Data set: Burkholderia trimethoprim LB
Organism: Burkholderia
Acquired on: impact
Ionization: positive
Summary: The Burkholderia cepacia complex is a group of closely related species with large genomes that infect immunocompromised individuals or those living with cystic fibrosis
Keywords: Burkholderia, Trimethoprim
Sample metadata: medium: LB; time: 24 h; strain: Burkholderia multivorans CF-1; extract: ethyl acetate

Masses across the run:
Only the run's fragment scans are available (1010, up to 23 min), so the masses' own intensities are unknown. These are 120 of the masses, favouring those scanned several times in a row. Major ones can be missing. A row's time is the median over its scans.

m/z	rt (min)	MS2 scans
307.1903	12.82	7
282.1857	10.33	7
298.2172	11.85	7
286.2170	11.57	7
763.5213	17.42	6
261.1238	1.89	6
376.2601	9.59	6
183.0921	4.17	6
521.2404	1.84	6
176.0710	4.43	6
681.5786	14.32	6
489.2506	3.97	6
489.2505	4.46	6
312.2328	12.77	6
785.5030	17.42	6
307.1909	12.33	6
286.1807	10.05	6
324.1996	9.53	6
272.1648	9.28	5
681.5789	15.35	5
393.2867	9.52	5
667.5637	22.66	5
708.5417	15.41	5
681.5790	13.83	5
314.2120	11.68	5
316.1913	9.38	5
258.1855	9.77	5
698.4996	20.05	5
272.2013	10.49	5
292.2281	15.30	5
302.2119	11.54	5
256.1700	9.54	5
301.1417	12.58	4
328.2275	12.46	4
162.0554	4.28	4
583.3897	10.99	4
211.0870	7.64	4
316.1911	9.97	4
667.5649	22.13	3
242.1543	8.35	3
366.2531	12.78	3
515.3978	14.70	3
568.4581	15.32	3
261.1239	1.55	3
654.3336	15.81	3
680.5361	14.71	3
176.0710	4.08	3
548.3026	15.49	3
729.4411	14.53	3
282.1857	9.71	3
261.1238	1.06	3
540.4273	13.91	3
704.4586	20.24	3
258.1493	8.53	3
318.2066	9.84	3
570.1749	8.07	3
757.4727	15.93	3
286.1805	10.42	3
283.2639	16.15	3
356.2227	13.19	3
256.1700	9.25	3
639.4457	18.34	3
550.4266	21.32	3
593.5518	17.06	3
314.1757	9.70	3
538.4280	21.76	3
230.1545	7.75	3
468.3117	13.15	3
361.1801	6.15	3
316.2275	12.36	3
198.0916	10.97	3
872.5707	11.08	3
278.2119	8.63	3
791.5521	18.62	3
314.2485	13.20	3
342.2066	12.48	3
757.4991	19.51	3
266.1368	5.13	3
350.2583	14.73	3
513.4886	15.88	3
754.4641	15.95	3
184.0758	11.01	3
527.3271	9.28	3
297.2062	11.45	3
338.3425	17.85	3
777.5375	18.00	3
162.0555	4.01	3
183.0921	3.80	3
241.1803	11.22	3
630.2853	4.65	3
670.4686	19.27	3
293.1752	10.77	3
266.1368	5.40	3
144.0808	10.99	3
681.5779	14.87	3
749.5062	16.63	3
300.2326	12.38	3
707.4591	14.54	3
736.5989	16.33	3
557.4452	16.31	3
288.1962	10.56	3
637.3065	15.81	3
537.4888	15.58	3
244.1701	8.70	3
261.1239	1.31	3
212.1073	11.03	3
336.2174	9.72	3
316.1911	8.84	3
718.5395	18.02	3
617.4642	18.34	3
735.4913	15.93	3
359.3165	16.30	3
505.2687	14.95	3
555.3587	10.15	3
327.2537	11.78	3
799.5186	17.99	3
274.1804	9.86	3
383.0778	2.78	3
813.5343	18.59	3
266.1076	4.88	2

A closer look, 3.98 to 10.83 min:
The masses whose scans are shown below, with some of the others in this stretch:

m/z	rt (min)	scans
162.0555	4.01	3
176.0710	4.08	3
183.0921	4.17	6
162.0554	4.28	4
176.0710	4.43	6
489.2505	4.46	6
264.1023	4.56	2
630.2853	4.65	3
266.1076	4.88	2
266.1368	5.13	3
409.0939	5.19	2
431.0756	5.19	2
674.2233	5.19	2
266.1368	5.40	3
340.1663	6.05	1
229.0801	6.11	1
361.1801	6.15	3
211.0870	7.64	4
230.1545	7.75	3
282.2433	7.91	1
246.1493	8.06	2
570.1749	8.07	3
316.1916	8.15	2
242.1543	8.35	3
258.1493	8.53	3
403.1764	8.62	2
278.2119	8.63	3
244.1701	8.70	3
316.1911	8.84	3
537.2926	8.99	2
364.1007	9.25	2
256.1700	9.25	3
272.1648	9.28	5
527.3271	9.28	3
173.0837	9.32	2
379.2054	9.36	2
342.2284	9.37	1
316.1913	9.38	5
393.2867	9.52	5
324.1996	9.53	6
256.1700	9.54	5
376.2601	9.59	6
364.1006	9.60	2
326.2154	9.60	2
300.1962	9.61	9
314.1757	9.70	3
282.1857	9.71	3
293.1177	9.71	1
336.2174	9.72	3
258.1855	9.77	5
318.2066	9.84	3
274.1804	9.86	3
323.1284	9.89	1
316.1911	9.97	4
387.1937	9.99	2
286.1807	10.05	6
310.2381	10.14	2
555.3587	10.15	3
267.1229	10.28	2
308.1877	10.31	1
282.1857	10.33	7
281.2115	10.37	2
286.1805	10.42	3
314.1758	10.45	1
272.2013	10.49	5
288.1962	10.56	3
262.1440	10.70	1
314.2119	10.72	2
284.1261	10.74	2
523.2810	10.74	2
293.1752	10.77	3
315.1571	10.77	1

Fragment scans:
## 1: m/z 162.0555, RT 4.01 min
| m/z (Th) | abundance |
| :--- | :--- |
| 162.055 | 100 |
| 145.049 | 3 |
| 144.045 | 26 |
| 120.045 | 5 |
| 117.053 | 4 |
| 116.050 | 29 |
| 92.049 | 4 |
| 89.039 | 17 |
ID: Ion C9H8NO2+, likely [M+H]+ of C9H7NO2; structure open. Class: Quinolines and derivatives.
Fragment ions: 89.039: C7H5+ loss of C2H3NO2 | 92.049: C6H6N+ loss of C3H2O2 | 116.050: C8H6N+ loss of CH2O2 | 120.045: C7H6NO+ loss of C2H2O | 144.045: C9H6NO+ loss of H2O | 162.055: C9H8NO2+ precursor

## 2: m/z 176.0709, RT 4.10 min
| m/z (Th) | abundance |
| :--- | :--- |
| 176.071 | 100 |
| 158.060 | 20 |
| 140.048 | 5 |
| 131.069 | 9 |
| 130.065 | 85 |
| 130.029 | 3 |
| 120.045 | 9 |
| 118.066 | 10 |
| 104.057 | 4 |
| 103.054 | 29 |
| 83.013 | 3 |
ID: Ion C10H10NO2+, likely [M+H]+ of C10H9NO2; structure open. Class: Quinolines and derivatives.
Structure candidates for C10H9NO2 [M+H]+, most likely first: 35% 4-hydroxy-3-methyl-1H-quinolin-2-one, Cc1c(O)c2ccccc2[nH]c1=O | 3% 7-hydroxy-8-methyl-1H-quinolin-2-one, Cc1c(O)ccc2ccc(=O)[nH]c12 | 62% something else
Fragment ions: 103.054: C8H7+ loss of C2H3NO2 | 118.066: C8H8N+ loss of C2H2O2 | 120.045: C7H6NO+ loss of C3H4O | 130.065: C9H8N+ loss of CH2O2 | 158.060: C10H8NO+ loss of H2O | 176.071: C10H10NO2+ precursor

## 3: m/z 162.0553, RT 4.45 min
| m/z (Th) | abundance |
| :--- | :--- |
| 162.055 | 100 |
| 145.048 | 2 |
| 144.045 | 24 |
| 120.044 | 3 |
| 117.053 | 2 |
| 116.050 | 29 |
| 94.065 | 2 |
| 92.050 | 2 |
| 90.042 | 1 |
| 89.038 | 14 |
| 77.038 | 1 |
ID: Ion C9H8NO2+, likely [M+H]+ of C9H7NO2; structure open. Class: Quinolines and derivatives.
Fragment ions: 89.038: C7H5+ loss of C2H3NO2 | 92.050: C6H6N+ loss of C3H2O2 | 116.050: C8H6N+ loss of CH2O2 | 120.044: C7H6NO+ loss of C2H2O | 144.045: C9H6NO+ loss of H2O | 162.055: C9H8NO2+ precursor

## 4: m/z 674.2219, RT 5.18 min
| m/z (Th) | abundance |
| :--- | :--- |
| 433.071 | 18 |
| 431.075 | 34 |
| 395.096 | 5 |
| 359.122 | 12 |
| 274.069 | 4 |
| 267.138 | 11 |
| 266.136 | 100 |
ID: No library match. No confident formula.

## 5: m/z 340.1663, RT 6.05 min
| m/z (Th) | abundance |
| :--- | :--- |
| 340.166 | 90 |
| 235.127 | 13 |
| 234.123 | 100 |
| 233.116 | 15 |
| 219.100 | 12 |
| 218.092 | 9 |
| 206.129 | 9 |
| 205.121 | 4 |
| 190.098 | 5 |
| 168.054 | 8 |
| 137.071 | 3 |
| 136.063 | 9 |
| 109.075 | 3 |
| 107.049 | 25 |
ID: Ion C19H22N3O3+, likely [M+H]+ of C19H21N3O3; structure open.
Fragment ions: 107.049: C7H7O+ | 190.098: C10H12N3O+ | 206.129: C11H16N3O+ | 218.092: C11H12N3O2+ | 219.100: C11H13N3O2+• | 233.116: C12H15N3O2+• | 234.123: C12H16N3O2+ | 340.166: C19H22N3O3+ precursor

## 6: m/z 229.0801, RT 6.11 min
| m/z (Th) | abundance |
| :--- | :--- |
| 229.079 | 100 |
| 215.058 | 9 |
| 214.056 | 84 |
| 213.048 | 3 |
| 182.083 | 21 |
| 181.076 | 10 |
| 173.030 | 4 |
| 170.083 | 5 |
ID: Ion C13H13N2S+, likely [M+H]+ of C13H12N2S; structure open.
Structure candidates for C13H12N2S [M+H]+, most likely first: 41% 1-methyl-4-methylthio-beta-carboline, CSc1cnc(C)c2[nH]c3ccccc3c12 | 3% CSc1ccc2c(c1)[nH]c1c(C)nccc12 (in silico) | 3% CSc1cc2c([nH]c3ccccc32)c(C)n1 (in silico) | 53% something else
Fragment ions: 181.076: C12H9N2+ loss of CH4S | 182.083: C12H10N2+• | 214.056: C12H10N2S+• | 229.079: C13H13N2S+ precursor

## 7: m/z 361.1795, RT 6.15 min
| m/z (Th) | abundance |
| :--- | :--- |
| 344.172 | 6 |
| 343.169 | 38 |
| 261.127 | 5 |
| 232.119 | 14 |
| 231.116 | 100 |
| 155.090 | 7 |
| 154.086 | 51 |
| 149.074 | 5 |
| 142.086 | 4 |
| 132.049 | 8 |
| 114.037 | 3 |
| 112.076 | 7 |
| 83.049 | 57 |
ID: Ion C16H29N2O5S+, likely [M+H]+ of C16H28N2O5S; structure open. Class: Fatty Acyls.
Fragment ions: 83.049: C5H7O+ | 112.076: C6H10NO+ | 132.049: C5H10NOS+ | 142.086: C7H12NO2+ | 149.074: C5H13N2OS+ | 154.086: C8H12NO2+ | 231.116: C10H19N2O2S+ | 261.127: C11H21N2O3S+ | 343.169: C16H27N2O4S+ loss of H2O

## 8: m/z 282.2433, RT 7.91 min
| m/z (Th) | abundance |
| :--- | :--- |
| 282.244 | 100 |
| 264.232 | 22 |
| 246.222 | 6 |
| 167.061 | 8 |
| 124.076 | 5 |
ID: Ion formula C17H32NO2+; adduct and structure open.
Fragment ions: 124.076: C7H10NO+ | 246.222: C17H28N+ loss of 2 H2O | 264.232: C17H30NO+ loss of H2O | 282.244: C17H32NO2+ precursor

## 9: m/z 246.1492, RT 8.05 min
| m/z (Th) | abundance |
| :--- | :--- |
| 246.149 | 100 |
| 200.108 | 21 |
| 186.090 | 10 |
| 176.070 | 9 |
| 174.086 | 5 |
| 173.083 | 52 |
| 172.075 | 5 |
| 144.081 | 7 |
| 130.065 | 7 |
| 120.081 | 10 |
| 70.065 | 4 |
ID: Ion C15H20NO2+, likely [M+H]+ of C15H19NO2; structure open. Class: Quinolines and derivatives.
Fragment ions: 70.065: C4H8N+ | 120.081: C8H10N+ | 130.065: C9H8N+ | 144.081: C10H10N+ | 173.083: C11H11NO+• | 176.070: C10H10NO2+ loss of C5H10 | 200.108: C13H14NO+ loss of C2H6O | 246.149: C15H20NO2+ precursor

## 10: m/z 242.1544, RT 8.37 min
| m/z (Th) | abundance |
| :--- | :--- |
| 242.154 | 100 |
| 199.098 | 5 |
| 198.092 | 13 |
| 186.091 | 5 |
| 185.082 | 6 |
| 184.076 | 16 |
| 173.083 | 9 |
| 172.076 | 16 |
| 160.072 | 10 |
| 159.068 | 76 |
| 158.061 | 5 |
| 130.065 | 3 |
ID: Ion formula C16H20NO+; adduct and structure open. Class: Quinolines and derivatives.
Fragment ions: 130.065: C9H8N+ | 158.061: C10H8NO+ loss of C6H12 | 159.068: C10H9NO+• | 172.076: C11H10NO+ loss of C5H10 | 173.083: C11H11NO+• | 184.076: C12H10NO+ loss of C4H10 | 186.091: C12H12NO+ loss of C4H8 | 198.092: C13H12NO+ loss of C3H8 | 242.154: C16H20NO+ precursor

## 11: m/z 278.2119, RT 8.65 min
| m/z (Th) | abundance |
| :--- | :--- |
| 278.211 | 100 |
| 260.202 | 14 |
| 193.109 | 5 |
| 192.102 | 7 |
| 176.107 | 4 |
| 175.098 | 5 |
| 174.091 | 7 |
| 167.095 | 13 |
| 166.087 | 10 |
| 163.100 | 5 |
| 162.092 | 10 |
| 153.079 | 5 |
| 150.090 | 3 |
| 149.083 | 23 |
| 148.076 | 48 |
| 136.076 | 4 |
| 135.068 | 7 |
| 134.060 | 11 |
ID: Ion formula C17H28NO2+; adduct and structure open.
Fragment ions: 134.060: C8H8NO+ | 135.068: C8H9NO+• | 136.076: C8H10NO+ | 148.076: C9H10NO+ | 149.083: C9H11NO+• | 162.092: C10H12NO+ | 163.100: C10H13NO+• | 166.087: C9H12NO2+ | 167.095: C9H13NO2+• | 176.107: C11H14NO+ | 192.102: C11H14NO2+ loss of C6H14 | 278.211: C17H28NO2+ precursor

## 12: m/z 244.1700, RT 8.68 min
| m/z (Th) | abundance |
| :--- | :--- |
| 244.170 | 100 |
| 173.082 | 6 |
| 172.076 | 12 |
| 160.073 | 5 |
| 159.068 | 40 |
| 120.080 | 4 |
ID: [M+H]+ of C16H21NO: HHQ, CCCCCCCc1cc(=O)c2ccccc2[nH]1.
Structure candidates for C16H21NO [M+H]+, most likely first: 99% HHQ, CCCCCCCc1cc(=O)c2ccccc2[nH]1 | 1% something else
Fragment ions: 120.080: C8H10N+ | 159.068: C10H9NO+• | 172.076: C11H10NO+ loss of C5H12 | 244.170: C16H22NO+ precursor

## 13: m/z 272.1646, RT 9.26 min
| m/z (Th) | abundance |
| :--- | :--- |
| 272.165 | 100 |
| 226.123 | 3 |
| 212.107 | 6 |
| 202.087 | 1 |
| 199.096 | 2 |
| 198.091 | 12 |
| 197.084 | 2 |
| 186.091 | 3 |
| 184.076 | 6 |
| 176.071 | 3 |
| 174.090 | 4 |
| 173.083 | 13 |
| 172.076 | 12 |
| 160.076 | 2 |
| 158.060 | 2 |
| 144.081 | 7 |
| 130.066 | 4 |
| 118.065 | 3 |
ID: [M+H]+ of HMHQ-N-oxide:db (C17H21NO2); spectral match. CCCCC=CCc1c(C)c(O)c2ccccc2[n+]1[O-].
Fragment ions: 118.065: C8H8N+ | 130.066: C9H8N+ | 144.081: C10H10N+ | 158.060: C10H8NO+ | 160.076: C10H10NO+ | 172.076: C11H10NO+ | 173.083: C11H11NO+• | 176.071: C10H10NO2+ loss of C7H12 | 184.076: C12H10NO+ loss of C5H12O | 186.091: C12H12NO+ loss of C5H10O | 197.084: C13H11NO+• | 198.091: C13H12NO+ loss of C4H10O | 202.087: C12H12NO2+ loss of C5H10 | 212.107: C14H14NO+ loss of C3H8O | 226.123: C15H16NO+ loss of C2H6O | 272.165: C17H22NO2+ precursor

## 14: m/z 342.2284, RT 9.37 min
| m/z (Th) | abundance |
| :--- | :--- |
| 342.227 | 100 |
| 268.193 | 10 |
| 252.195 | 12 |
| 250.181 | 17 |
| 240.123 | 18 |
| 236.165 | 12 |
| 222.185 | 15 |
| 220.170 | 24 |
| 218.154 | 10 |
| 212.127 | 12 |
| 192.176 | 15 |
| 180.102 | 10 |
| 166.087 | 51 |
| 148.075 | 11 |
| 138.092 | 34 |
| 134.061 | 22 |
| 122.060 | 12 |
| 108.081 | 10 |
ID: Ion formula probably C18H32NO5+.
Fragment ions: 108.081: C7H10N+ | 122.060: C7H8NO+ | 134.061: C8H8NO+ | 138.092: C8H12NO+ | 148.075: C9H10NO+ | 166.087: C9H12NO2+ | 180.102: C10H14NO2+ | 192.176: C13H22N+ | 220.170: C14H22NO+ | 222.185: C14H24NO+ | 236.165: C14H22NO2+ | 240.123: C12H18NO4+ | 250.181: C15H24NO2+ loss of C3H8O3 | 252.195: C15H26NO2+ loss of C3H6O3 | 342.227: C18H32NO5+ precursor

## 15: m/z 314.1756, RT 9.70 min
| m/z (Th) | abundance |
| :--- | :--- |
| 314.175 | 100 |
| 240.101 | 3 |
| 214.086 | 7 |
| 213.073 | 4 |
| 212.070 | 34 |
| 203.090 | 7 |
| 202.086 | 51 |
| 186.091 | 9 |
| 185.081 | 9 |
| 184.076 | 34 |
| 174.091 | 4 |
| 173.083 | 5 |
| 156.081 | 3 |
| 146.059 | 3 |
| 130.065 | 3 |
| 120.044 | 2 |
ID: Formula only (level 4): ion C19H24NO3+; adduct uncertain.
Fragment ions: 120.044: C7H6NO+ | 130.065: C9H8N+ | 146.059: C9H8NO+ | 156.081: C11H10N+ | 173.083: C11H11NO+• | 174.091: C11H12NO+ | 184.076: C12H10NO+ | 186.091: C12H12NO+ | 202.086: C12H12NO2+ | 212.070: C13H10NO2+ | 214.086: C13H12NO2+ | 314.175: C19H24NO3+ precursor

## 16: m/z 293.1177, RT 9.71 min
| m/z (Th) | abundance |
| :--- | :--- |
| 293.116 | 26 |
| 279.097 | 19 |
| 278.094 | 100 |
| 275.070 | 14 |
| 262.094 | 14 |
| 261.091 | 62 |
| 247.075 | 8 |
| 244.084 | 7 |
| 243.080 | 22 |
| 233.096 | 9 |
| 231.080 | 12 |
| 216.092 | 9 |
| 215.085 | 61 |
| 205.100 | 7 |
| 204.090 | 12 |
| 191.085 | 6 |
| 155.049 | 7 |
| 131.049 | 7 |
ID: Ion formula C19H17O3+; adduct and structure open. Class: Benzene and substituted derivatives.
Fragment ions: 131.049: C9H7O+ | 155.049: C11H7O+ | 191.085: C15H11+ | 215.085: C17H11+ loss of C2H6O3 | 231.080: C17H11O+ loss of C2H6O2 | 233.096: C17H13O+ loss of C2H4O2 | 243.080: C18H11O+ | 247.075: C17H11O2+ loss of C2H6O | 261.091: C18H13O2+ loss of CH4O | 278.094: C18H14O3+• | 293.116: C19H17O3+ precursor

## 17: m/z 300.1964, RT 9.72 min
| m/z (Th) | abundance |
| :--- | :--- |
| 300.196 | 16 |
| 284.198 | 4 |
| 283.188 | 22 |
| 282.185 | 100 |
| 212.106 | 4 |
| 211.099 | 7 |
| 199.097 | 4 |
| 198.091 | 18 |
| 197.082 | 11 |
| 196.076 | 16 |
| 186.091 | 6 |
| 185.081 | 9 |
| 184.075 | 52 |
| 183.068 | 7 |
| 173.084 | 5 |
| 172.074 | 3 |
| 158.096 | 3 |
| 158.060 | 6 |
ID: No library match. Candidate ion formulas, none certain: C19H26NO2+ 0.95. If right, neutral C19H25NO2, [M+H]+. Assuming C19H26NO2+: peaks explained: 282.185 C19H24NO+, 198.091 C13H12NO+, 186.091 C12H12NO+, 184.075 C12H10NO+, 158.060 C10H8NO+. Losses from the precursor: H2O to 282.185.

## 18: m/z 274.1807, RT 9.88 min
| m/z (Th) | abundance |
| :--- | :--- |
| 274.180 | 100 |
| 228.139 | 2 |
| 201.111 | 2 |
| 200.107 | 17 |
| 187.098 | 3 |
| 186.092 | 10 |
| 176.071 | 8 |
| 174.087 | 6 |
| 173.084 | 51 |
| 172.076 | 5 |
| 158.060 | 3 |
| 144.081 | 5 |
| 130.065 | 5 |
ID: Ion C17H24NO2+, likely [M+H]+ of C17H23NO2; structure open. Class: Quinolines and derivatives.
Structure candidates for C17H23NO2 [M+H]+, most likely first: 13% CCCCCCCc1c(C)c(O)c2ccccc2[n+]1[O-] (in silico) | 7% 3-heptyl-1-hydroxy-2-methylquinolin-4-one, CCCCCCCc1c(C)n(O)c2ccccc2c1=O | 6% 2-n-octyl-4-hydroxyquinoline N-oxide, CCCCCCCCc1cc(O)c2ccccc2[n+]1[O-] | 74% something else
Fragment ions: 130.065: C9H8N+ | 144.081: C10H10N+ | 158.060: C10H8NO+ | 172.076: C11H10NO+ | 173.084: C11H11NO+• | 176.071: C10H10NO2+ loss of C7H14 | 186.092: C12H12NO+ loss of C5H12O | 200.107: C13H14NO+ loss of C4H10O | 274.180: C17H24NO2+ precursor

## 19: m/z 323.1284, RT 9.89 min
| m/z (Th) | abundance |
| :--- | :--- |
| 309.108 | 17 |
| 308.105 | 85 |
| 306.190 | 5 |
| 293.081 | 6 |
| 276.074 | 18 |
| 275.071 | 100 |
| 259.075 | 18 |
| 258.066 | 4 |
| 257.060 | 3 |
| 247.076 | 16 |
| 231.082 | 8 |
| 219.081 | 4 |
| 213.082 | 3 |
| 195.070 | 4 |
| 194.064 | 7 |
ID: Ion C20H19O4+, likely [M+H]+ of C20H18O4; structure open.
Structure candidates for C20H18O4 [M+H]+, most likely first: 9% 4''-Deoxyterphenyllin, COc1cc(-c2ccccc2)c(OC)c(O)c1-c1ccc(O)cc1 | 9% 2,5-dimethoxy-3,6-diphenylbenzene-1,4-diol, COc1c(O)c(-c2ccccc2)c(OC)c(O)c1-c1ccccc1 | 7% 4,6-dimethoxy-2,5-diphenylbenzene-1,3-diol, COc1c(O)c(-c2ccccc2)c(O)c(OC)c1-c1ccccc1 | 6% 3-(4-hydroxyphenyl)-2,5-dimethoxy-6-phenylphenol, COc1cc(-c2ccc(O)cc2)c(OC)c(O)c1-c1ccccc1 | 69% something else
Fragment ions: 247.076: C17H11O2+ loss of C3H8O2 | 259.075: C18H11O2+ | 275.071: C18H11O3+ | 293.081: C18H13O4+ loss of C2H6 | 308.105: C19H16O4+•

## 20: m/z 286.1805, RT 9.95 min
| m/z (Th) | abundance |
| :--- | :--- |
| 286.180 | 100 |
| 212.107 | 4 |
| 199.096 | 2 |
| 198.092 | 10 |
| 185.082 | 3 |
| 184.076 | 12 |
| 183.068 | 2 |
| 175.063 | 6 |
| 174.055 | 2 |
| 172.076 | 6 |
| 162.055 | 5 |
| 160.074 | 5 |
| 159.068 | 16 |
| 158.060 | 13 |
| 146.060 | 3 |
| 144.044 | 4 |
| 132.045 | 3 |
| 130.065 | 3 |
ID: Level 2: C18H23NO2 | [M+H]+ | CCCCCC=CCc1c(C)c(O)c2ccccc2[n+]1[O-].
Fragment ions: 130.065: C9H8N+ | 132.045: C8H6NO+ | 144.044: C9H6NO+ | 146.060: C9H8NO+ | 158.060: C10H8NO+ | 159.068: C10H9NO+• | 162.055: C9H8NO2+ | 172.076: C11H10NO+ | 174.055: C10H8NO2+ | 175.063: C10H9NO2+• | 183.068: C12H9NO+• | 184.076: C12H10NO+ | 198.092: C13H12NO+ loss of C5H12O | 212.107: C14H14NO+ loss of C4H10O | 286.180: C18H24NO2+ precursor

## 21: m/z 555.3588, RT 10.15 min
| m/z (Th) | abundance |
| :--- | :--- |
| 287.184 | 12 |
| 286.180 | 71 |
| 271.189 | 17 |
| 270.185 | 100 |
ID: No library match. Candidate ion formulas, none certain: C28H51N4O5S+ 0.16.

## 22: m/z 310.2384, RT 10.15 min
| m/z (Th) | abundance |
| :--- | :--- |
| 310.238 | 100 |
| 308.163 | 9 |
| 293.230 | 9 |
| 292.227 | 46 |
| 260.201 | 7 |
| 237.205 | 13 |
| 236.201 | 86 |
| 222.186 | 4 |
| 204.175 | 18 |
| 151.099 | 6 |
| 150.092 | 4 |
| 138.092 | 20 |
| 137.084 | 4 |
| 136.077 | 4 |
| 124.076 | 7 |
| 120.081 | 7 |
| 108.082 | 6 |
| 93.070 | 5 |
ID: Ion formula C18H32NO3+; adduct and structure open.
Fragment ions: 93.070: C7H9+ | 108.082: C7H10N+ | 120.081: C8H10N+ | 124.076: C7H10NO+ | 138.092: C8H12NO+ | 150.092: C9H12NO+ | 204.175: C14H22N+ | 222.186: C14H24NO+ loss of C4H8O2 | 236.201: C15H26NO+ loss of C3H6O2 | 260.201: C17H26NO+ | 292.227: C18H30NO2+ loss of H2O | 310.238: C18H32NO3+ precursor

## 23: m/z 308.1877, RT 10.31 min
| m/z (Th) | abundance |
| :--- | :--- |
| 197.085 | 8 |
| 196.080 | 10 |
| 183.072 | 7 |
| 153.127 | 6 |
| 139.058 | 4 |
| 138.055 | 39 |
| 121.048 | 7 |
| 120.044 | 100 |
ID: Ion C17H26NO4+, likely [M+H]+ of C17H25NO4; structure open. Class: Benzene and substituted derivatives.
Structure candidates for C17H25NO4 [M+H]+, most likely first: 15% O=C(CCCCCCCCCO)Nc1ccccc1C(=O)O (in silico) | 85% something else
Fragment ions: 120.044: C7H6NO+ | 138.055: C7H8NO2+ | 153.127: C10H17O+

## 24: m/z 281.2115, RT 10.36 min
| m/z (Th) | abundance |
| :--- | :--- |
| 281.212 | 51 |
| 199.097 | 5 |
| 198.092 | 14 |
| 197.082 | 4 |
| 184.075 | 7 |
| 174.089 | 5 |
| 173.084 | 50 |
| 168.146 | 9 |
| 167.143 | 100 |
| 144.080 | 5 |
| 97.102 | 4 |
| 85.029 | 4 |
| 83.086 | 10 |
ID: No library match. No confident formula. By mass alone: 167.143 C11H19O+, 83.086 C6H11+.

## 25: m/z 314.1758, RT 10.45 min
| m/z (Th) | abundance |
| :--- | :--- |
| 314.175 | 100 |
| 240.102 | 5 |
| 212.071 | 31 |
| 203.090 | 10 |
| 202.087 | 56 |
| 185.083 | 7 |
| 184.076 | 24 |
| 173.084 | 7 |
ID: Formula only (level 4): ion C19H24NO3+; adduct uncertain.
Fragment ions: 173.084: C11H11NO+• | 184.076: C12H10NO+ | 185.083: C12H11NO+• | 202.087: C12H12NO2+ | 212.071: C13H10NO2+ | 240.102: C15H14NO2+ loss of C4H10O | 314.175: C19H24NO3+ precursor

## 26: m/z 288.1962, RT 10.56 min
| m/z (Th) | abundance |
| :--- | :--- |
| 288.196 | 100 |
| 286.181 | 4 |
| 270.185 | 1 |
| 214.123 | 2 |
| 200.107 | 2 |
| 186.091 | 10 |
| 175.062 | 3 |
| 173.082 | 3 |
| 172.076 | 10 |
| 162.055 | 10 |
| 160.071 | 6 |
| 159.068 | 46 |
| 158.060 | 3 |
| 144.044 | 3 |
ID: Level 3: related to the [M+H]+ ion of a known compound, CCCCCCCCCc1c(C)c(O)c2ccccc2[n+]1[O-], with -CH2 (-14.0157 Da). Formula C18H25NO2, [M+H]+. Suggests one CH2 fewer (demethylated form or lower homolog).
Fragment ions: 144.044: C9H6NO+ | 158.060: C10H8NO+ | 159.068: C10H9NO+• | 162.055: C9H8NO2+ | 172.076: C11H10NO+ | 186.091: C12H12NO+ | 200.107: C13H14NO+ loss of C5H12O | 214.123: C14H16NO+ loss of C4H10O | 270.185: C18H24NO+ loss of H2O | 288.196: C18H26NO2+ precursor

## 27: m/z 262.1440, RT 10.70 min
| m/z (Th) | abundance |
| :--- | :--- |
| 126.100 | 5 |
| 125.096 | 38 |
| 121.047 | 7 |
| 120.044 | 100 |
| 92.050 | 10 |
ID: Ion formula C15H20NO3+; adduct and structure open. Class: Benzene and substituted derivatives.
Fragment ions: 92.050: C6H6N+ | 120.044: C7H6NO+ | 125.096: C8H13O+

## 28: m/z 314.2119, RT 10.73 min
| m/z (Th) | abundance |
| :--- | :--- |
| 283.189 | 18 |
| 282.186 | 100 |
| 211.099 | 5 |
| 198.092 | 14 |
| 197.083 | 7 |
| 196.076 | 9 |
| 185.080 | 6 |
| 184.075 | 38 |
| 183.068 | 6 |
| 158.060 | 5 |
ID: Ion C20H28NO2+; neutral C20H27NO2, RDBE 8; structure open.
Fragment ions: 158.060: C10H8NO+ | 184.075: C12H10NO+ | 198.092: C13H12NO+ | 282.186: C19H24NO+ loss of CH4O

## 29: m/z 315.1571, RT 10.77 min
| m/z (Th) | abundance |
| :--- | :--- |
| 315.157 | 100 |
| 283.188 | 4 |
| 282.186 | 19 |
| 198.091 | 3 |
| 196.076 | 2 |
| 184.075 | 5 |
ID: Ion formula C17H24NaO4+; adduct and structure open. Another ion of the same compound would help confirm this.

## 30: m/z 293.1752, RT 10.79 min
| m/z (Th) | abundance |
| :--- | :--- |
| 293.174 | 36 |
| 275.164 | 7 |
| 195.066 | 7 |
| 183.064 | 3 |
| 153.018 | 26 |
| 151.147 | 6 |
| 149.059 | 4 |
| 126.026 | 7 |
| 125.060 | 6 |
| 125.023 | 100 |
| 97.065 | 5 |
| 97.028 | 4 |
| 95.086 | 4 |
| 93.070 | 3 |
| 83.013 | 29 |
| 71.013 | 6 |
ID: Ion formula C17H25O4+; adduct and structure open.
Fragment ions: 71.013: C3H3O2+ | 83.013: C4H3O2+ | 95.086: C7H11+ | 97.065: C6H9O+ | 125.023: C6H5O3+ | 125.060: C7H9O2+ | 151.147: C11H19+ | 153.018: C7H5O4+ | 195.066: C10H11O4+ loss of C7H14 | 275.164: C17H23O3+ loss of H2O | 293.174: C17H25O4+ precursor

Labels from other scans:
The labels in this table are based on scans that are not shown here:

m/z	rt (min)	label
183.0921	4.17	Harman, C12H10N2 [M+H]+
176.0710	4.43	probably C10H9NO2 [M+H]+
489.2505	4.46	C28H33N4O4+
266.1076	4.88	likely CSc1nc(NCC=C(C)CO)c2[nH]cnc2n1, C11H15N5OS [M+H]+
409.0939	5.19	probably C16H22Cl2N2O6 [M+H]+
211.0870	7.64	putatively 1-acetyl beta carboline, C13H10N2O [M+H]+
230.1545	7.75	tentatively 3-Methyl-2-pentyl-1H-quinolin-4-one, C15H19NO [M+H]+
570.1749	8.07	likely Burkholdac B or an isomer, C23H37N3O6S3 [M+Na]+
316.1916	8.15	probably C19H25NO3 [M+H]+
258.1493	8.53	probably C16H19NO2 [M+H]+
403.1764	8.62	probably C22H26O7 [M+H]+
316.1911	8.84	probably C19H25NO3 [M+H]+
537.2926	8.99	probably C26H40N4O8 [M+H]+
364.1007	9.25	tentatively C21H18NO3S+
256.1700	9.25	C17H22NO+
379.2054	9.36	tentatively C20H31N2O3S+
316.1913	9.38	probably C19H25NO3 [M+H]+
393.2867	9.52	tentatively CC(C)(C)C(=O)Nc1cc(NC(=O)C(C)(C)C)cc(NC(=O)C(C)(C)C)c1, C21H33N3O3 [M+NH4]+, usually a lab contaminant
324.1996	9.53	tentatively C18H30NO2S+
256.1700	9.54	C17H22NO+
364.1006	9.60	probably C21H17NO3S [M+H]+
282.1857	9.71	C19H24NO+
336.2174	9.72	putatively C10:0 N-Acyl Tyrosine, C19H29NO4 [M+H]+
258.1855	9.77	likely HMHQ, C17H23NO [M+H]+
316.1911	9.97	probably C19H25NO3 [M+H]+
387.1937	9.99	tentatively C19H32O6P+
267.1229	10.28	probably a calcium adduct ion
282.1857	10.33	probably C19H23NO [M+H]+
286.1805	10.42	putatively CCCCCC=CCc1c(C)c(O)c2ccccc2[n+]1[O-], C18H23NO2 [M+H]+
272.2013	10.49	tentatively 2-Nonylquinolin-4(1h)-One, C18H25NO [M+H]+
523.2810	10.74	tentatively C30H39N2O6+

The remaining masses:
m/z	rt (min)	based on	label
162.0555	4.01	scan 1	probably C9H7NO2 [M+H]+
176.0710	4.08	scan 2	probably C10H9NO2 [M+H]+
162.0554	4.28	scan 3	probably C9H7NO2 [M+H]+
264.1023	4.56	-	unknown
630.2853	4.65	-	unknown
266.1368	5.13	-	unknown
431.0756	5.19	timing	probably [M+Na]+ of the molecule that gives 409.0939 (C16H22Cl2N2O6)
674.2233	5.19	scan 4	unknown
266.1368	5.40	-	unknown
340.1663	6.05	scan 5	probably C19H21N3O3 [M+H]+
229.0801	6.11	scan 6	probably C13H12N2S [M+H]+
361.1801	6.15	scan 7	probably C16H28N2O5S [M+H]+
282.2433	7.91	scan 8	C17H32NO2+
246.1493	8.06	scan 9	probably C15H19NO2 [M+H]+
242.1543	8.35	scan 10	C16H20NO+
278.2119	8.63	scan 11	C17H28NO2+
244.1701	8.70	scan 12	HHQ, C16H21NO [M+H]+
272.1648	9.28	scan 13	putatively HMHQ-N-oxide:db, C17H21NO2 [M+H]+
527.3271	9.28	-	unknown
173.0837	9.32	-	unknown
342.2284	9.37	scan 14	tentatively C18H32NO5+
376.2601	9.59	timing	probably [M+H]+ of the molecule that gives 393.2867 (C21H33N3O3), usually a lab contaminant
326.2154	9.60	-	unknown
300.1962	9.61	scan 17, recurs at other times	unknown (perhaps background, or a peak's tail)
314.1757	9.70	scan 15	C19H24NO3+
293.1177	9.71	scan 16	C19H17O3+
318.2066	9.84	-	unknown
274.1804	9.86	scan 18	probably C17H23NO2 [M+H]+
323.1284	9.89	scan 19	probably C20H18O4 [M+H]+
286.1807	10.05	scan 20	putatively CCCCCC=CCc1c(C)c(O)c2ccccc2[n+]1[O-], C18H23NO2 [M+H]+
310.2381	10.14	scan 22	C18H32NO3+
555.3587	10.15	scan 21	unknown
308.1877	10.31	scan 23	probably C17H25NO4 [M+H]+
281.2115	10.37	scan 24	unknown
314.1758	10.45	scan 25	C19H24NO3+
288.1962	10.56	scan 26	probably C18H25NO2 [M+H]+
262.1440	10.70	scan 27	C15H20NO3+
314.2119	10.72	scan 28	C20H28NO2+
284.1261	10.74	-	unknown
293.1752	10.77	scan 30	C17H25O4+
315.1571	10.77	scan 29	probably C17H24NaO4+

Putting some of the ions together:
- At 5.19 min, 2 masses probably come from one molecule, C16H22Cl2N2O6: 409.0939 [M+H]+ and 431.0756 [M+Na]+.
- At 9.52 min, 2 masses probably come from one molecule, tentatively CC(C)(C)C(=O)Nc1cc(NC(=O)C(C)(C)C)cc(NC(=O)C(C)(C)C)c1 (C21H33N3O3), usually a lab contaminant: 393.2867 [M+NH4]+ and 376.2601 [M+H]+.